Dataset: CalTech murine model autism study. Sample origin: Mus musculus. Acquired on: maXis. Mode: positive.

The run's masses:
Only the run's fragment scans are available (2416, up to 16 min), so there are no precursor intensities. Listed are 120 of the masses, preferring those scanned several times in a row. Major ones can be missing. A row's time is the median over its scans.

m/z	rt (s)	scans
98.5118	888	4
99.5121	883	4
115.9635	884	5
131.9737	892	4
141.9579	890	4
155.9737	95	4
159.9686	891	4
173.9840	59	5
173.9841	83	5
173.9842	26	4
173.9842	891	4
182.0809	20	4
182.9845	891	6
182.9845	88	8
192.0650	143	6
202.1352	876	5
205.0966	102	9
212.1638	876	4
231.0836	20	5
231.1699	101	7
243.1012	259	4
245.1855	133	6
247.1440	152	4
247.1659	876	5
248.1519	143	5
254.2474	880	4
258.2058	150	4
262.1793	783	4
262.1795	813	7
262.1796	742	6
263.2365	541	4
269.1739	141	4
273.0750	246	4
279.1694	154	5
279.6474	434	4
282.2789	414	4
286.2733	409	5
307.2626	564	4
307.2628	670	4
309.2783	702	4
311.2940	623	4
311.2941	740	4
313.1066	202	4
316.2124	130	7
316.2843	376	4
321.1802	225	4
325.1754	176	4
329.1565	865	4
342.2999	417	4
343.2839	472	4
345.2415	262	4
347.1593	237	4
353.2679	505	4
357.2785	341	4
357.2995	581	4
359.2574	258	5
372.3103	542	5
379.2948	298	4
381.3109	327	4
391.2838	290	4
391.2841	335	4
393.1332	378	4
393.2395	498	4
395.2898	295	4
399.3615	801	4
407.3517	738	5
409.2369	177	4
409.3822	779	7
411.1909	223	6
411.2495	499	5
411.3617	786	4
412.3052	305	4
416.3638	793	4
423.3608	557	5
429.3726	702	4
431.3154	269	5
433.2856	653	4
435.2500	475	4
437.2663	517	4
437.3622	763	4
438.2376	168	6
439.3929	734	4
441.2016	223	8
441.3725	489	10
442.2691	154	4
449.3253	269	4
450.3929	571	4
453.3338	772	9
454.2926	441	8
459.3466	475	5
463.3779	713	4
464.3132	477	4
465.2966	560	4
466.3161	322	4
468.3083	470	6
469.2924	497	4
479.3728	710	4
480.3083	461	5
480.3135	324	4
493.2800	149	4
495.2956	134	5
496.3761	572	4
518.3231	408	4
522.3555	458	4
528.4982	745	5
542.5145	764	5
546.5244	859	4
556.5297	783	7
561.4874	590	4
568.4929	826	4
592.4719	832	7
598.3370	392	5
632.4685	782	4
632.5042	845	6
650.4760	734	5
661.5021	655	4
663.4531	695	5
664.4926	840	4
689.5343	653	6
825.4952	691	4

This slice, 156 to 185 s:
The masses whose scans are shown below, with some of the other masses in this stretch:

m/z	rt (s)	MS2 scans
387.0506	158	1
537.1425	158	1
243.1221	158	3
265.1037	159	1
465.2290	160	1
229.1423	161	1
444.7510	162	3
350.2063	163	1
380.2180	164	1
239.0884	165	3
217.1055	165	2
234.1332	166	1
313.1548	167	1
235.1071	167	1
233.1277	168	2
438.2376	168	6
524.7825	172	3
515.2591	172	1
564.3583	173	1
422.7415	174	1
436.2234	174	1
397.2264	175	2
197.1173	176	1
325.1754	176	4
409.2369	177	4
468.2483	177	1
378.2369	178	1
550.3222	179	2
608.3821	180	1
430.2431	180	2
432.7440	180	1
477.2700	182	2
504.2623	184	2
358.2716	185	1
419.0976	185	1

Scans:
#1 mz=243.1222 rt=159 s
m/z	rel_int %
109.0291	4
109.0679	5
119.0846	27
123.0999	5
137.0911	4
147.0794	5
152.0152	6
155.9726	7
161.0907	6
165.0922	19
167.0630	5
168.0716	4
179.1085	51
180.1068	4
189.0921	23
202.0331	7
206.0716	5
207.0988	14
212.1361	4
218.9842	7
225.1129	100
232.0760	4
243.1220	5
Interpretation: The ion is C12H19O5+. This ion alone may not settle the call.

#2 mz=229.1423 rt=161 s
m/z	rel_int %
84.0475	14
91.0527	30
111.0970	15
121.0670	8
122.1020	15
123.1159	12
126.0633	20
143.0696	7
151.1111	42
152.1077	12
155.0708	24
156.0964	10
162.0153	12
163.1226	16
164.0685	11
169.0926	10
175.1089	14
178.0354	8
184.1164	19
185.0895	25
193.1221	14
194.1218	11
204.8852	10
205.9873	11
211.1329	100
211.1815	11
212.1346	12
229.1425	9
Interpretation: Ion formula probably C12H21O4+. This scan alone may not settle the call.

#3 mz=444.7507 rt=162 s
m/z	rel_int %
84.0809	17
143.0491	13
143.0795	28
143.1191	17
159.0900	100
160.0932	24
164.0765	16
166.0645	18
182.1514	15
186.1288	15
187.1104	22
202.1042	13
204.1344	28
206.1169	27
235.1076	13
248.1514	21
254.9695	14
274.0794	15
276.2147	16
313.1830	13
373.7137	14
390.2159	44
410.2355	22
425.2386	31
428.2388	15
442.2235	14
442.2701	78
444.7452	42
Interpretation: Small ions: 84.0809 C5H10N+. Often a marker: 84.0809 (lysine or pipecolate immonium); isomers are possible. Formula: undetermined. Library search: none.

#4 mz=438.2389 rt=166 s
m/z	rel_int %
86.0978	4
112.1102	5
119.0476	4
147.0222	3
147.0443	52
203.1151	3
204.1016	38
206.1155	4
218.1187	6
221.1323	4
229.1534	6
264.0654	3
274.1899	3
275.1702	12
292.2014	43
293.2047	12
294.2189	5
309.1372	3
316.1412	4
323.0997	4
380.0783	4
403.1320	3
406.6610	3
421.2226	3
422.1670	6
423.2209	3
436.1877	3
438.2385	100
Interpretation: [M+H]+ of C25H31N3O4, probably Dicoumaroyl Spermidine, O=C(C=Cc1ccc(O)cc1)NCCCCNCCCNC(=O)C=Cc1ccc(O)cc1. Confidence 0.74.
Chance of each structure for C25H31N3O4 [M+H]+:
- Dicoumaroyl Spermidine, O=C(C=Cc1ccc(O)cc1)NCCCCNCCCNC(=O)C=Cc1ccc(O)cc1 0.74
- O=C1CC(c2ccc(O)cc2)NCCCN(C(=O)C=Cc2ccc(O)cc2)CCCCN1 0.07
- other 0.19
Assigned peaks:
- 147.0443 C9H7O2+ coumaroyl acylium
- 204.1016 C12H14NO2+ from *CCCNC(=O)C=Cc1ccc(O)cc1
- 221.1323 C17H17+
- 229.1534 C11H21N2O3+
- 264.0654 C16H10NO3+
- 274.1899 C16H24N3O+
- 292.2014 C16H26N3O2+
- 309.1372 C22H17N2+
- 438.2385 precursor

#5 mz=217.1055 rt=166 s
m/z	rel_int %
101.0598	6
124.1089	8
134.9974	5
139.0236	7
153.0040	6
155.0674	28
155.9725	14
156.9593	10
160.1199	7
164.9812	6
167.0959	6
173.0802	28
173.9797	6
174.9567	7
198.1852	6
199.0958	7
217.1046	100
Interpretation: The ion is C9H14N4NaO+. This scan alone may not settle the call.

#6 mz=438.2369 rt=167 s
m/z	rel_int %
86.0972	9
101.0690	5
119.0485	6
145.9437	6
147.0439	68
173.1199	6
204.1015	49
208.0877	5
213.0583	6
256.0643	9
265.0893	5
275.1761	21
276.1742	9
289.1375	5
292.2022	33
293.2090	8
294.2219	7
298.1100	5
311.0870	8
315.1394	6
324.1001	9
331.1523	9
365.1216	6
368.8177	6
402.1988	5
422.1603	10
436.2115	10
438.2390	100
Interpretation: [M+H]+ of C25H31N3O4, probably Dicoumaroyl Spermidine, O=C(C=Cc1ccc(O)cc1)NCCCCNCCCNC(=O)C=Cc1ccc(O)cc1. Confidence 0.79.
Chance of each structure for C25H31N3O4 [M+H]+:
- Dicoumaroyl Spermidine, O=C(C=Cc1ccc(O)cc1)NCCCCNCCCNC(=O)C=Cc1ccc(O)cc1 0.79
- other 0.21
Assigned peaks:
- 86.0972 C5H12N+
- 119.0485 C8H7O+ from *C=Cc1ccc(O)cc1
- 147.0439 C9H7O2+ coumaroyl acylium
- 204.1015 C12H14NO2+ from *CCCNC(=O)C=Cc1ccc(O)cc1
- 276.1742 C20H22N+
- 292.2022 C16H26N3O2+
- 293.2090 C16H27N3O2+•
- 294.2219 C21H28N+
- 331.1523 C17H21N3O4+•
- 438.2390 precursor

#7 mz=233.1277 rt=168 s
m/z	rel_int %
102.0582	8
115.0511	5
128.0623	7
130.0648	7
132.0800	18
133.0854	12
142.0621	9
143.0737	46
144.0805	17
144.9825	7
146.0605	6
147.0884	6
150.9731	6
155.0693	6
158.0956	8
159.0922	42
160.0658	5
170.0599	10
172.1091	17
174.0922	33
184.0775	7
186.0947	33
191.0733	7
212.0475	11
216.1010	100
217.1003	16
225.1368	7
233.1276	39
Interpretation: Ion formula probably C13H17N2O2+. This scan alone may not settle the call. Confidence 0.79.
Assigned peaks:
- 130.0648 C9H8N+
- 132.0800 C9H10N+
- 144.0805 C10H10N+ (loss of C3H7NO2)
- 146.0605 C9H8NO+ (loss of C4H9NO)
- 158.0956 C11H12N+ (loss of C2H5NO2)
- 159.0922 C10H11N2+ (loss of C3H6O2)
- 170.0599 C11H8NO+
- 216.1010 C13H14NO2+ (loss of NH3)
- 233.1276 precursor

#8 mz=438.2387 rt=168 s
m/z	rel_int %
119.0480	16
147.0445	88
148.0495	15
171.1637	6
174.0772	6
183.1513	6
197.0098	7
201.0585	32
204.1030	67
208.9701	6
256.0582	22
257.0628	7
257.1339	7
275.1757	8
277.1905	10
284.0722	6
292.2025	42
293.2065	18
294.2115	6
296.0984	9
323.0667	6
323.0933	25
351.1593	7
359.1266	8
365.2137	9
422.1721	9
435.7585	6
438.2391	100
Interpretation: The ion is C25H32N3O4+. This scan alone may not settle the call.

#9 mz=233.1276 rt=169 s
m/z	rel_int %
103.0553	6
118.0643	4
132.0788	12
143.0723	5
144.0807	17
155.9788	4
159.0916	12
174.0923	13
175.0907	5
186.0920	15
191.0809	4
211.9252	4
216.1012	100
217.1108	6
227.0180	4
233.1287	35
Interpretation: Ion formula probably C13H17N2O2+. This scan alone may not settle the call. Confidence 0.79.
Assigned peaks:
- 118.0643 C8H8N+
- 144.0807 C10H10N+ (loss of C3H7NO2)
- 159.0916 C10H11N2+ (loss of C3H6O2)
- 191.0809 C10H11N2O2+ (loss of C3H6)
- 216.1012 C13H14NO2+ (loss of NH3)
- 233.1287 precursor

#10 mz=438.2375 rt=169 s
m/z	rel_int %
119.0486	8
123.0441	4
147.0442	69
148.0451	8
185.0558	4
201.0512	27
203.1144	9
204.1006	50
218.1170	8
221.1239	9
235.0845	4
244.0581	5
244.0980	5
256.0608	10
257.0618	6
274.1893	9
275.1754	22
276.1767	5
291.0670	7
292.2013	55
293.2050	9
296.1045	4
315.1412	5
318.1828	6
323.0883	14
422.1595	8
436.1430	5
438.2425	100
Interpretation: Small ions: 123.0441 C7H7O2+. Formula: undetermined. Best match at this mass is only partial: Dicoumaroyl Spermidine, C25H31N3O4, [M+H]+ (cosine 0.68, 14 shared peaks).

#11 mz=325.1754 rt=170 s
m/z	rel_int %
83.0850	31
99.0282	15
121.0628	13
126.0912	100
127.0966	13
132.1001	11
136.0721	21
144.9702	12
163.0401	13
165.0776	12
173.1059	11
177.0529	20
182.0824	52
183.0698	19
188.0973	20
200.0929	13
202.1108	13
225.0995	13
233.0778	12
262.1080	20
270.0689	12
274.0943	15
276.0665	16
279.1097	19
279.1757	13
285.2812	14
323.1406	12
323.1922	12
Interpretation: Ion formula probably C16H25N2O5+. This scan alone may not settle the call.

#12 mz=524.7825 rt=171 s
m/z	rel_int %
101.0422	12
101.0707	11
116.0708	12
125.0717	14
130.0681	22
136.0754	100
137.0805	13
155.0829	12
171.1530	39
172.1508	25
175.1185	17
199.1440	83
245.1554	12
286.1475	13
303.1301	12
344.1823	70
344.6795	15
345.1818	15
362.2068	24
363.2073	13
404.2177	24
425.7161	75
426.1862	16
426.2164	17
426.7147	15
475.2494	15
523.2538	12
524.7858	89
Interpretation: Small ions: 136.0754 C8H10NO+, 116.0708 C5H10NO2+, 101.0707 C4H9N2O+. Often a marker: 136.0754 (tyrosine immonium); isomers are possible. Formula: undetermined. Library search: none.

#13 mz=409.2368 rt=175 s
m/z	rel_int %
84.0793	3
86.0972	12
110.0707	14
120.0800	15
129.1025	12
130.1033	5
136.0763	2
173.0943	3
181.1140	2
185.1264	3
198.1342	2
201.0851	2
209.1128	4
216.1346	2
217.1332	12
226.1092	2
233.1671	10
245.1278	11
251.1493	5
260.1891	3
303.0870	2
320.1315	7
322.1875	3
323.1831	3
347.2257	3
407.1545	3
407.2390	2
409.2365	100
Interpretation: Small ions: 129.1025 C6H13N2O+, 120.0800 C8H10N+, 110.0707 C5H8N3+. Often a marker: 120.0800 (phenylalanine immonium), 110.0707 (histidine immonium); isomers are possible. Formula: undetermined. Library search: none.

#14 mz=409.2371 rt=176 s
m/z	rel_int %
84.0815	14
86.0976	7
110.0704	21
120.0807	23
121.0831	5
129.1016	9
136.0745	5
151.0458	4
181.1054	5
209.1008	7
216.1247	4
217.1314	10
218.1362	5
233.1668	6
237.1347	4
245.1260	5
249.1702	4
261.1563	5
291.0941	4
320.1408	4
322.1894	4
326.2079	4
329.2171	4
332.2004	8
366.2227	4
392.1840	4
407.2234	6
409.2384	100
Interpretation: Small ions: 120.0807 C8H10N+, 110.0704 C5H8N3+. Often a marker: 120.0807 (phenylalanine immonium), 110.0704 (histidine immonium); isomers are possible. Formula: undetermined. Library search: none.

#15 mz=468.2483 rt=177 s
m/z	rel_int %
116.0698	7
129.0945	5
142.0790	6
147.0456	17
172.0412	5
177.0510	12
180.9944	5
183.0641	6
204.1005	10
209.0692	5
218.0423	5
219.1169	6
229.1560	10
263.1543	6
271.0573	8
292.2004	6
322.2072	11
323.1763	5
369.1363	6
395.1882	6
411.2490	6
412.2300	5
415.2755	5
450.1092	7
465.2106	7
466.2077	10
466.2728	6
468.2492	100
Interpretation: Ion formula probably C26H34N3O5+.

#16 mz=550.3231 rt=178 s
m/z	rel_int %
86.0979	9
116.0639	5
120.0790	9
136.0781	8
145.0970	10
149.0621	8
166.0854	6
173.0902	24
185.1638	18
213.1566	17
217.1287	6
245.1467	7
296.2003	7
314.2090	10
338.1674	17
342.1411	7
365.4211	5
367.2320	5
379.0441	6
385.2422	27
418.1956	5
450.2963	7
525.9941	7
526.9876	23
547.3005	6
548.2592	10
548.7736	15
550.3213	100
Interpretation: Ion formula probably C27H44N5O7+. Confidence 0.60.
Chance of each structure for C27H43N5O7 [M+H]+:
- CCC(C)C(NC(=O)C(N)C(C)C)C(=O)NC(C)C(=O)NC(C(=O)NC(Cc1ccccc1)C(=O)O)C(C)O (in silico) 0.05
- CCC(C)C(N)C(=O)NC(C(=O)NC(C)C(=O)NC(C(=O)NC(Cc1ccccc1)C(=O)O)C(C)O)C(C)C (in silico) 0.04
- CC(C)CC(NC(=O)C(N)C(C)C)C(=O)NC(C)C(=O)NC(C(=O)NC(Cc1ccccc1)C(=O)O)C(C)O (in silico) 0.03
- other 0.88
Assigned peaks:
- 145.0970 C6H13N2O2+
- 166.0854 C9H12NO2+
- 185.1638 C10H21N2O+
- 217.1287 C8H17N4O3+
- 296.2003 C20H26NO+
- 338.1674 C11H24N5O7+
- 367.2320 C18H31N4O4+
- 385.2422 C18H33N4O5+
- 418.1956 C21H28N3O6+
- 450.2963 C24H40N3O5+
- 550.3213 precursor

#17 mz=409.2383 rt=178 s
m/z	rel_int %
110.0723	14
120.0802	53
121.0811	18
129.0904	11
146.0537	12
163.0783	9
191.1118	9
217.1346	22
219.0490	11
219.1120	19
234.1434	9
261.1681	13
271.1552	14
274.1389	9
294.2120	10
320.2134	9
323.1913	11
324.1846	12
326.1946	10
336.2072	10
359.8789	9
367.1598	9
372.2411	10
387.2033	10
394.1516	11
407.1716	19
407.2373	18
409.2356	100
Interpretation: Small ions: 129.0904 C7H13O2+, 120.0802 C8H10N+. Often a marker: 120.0802 (phenylalanine immonium); isomers are possible. Formula: undetermined. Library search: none.

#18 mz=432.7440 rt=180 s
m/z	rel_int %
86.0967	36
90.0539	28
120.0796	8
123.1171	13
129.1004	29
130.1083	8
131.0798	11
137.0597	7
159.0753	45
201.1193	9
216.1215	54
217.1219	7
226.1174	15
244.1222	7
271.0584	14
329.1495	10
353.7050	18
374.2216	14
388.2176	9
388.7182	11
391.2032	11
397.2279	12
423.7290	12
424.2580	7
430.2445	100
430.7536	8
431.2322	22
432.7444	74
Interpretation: Small ions: 137.0597 C8H9O2+, 123.1171 C9H15+, 86.0967 C5H12N+. Often a marker: 86.0967 (leucine or isoleucine immonium); isomers are possible. Formula: undetermined. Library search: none.

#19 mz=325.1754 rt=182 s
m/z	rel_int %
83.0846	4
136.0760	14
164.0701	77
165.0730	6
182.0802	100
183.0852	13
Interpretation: Ion formula probably C16H25N2O5+. This scan alone may not settle the call. Confidence 0.72.
Assigned peaks:
- 83.0846 C6H11+
- 136.0760 C8H10NO+
- 164.0701 C9H10NO2+
- 182.0802 C9H12NO3+

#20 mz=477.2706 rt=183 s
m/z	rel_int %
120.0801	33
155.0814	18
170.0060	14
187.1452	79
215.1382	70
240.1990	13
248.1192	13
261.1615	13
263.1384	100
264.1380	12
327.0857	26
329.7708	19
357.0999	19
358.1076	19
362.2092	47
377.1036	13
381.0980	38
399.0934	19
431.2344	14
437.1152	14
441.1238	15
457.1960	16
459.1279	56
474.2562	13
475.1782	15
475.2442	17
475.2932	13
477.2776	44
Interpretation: Ion formula probably C24H37N4O6+.

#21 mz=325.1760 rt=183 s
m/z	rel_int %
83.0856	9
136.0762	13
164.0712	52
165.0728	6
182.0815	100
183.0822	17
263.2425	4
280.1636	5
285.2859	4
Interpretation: Ion formula probably C16H25N2O5+. This scan alone may not settle the call. Confidence 0.70.
Assigned peaks:
- 83.0856 C6H11+
- 136.0762 C8H10NO+
- 182.0815 C9H12NO3+

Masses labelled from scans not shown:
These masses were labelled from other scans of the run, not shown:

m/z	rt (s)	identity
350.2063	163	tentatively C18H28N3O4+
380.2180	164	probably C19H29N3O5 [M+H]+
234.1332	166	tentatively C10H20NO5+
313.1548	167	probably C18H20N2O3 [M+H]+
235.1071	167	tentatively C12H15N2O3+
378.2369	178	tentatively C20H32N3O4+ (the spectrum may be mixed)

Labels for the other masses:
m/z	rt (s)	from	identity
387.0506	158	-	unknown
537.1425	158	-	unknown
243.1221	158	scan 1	probably C12H19O5+
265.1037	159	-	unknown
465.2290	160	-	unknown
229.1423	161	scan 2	tentatively C12H21O4+
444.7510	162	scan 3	unknown
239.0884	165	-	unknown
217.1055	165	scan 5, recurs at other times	probably C9H14N4NaO+ (perhaps background, or a peak's tail)
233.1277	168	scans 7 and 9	tentatively C13H17N2O2+
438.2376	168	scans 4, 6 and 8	likely Dicoumaroyl Spermidine, C25H31N3O4 [M+H]+
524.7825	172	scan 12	unknown
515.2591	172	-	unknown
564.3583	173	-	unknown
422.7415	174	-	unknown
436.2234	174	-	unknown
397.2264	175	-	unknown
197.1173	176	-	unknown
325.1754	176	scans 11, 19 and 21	tentatively C16H25N2O5+
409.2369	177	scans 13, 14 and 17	unknown
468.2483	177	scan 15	tentatively C26H34N3O5+
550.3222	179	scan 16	tentatively C27H44N5O7+
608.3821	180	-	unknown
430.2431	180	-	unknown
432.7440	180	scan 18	unknown
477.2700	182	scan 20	tentatively C24H37N4O6+
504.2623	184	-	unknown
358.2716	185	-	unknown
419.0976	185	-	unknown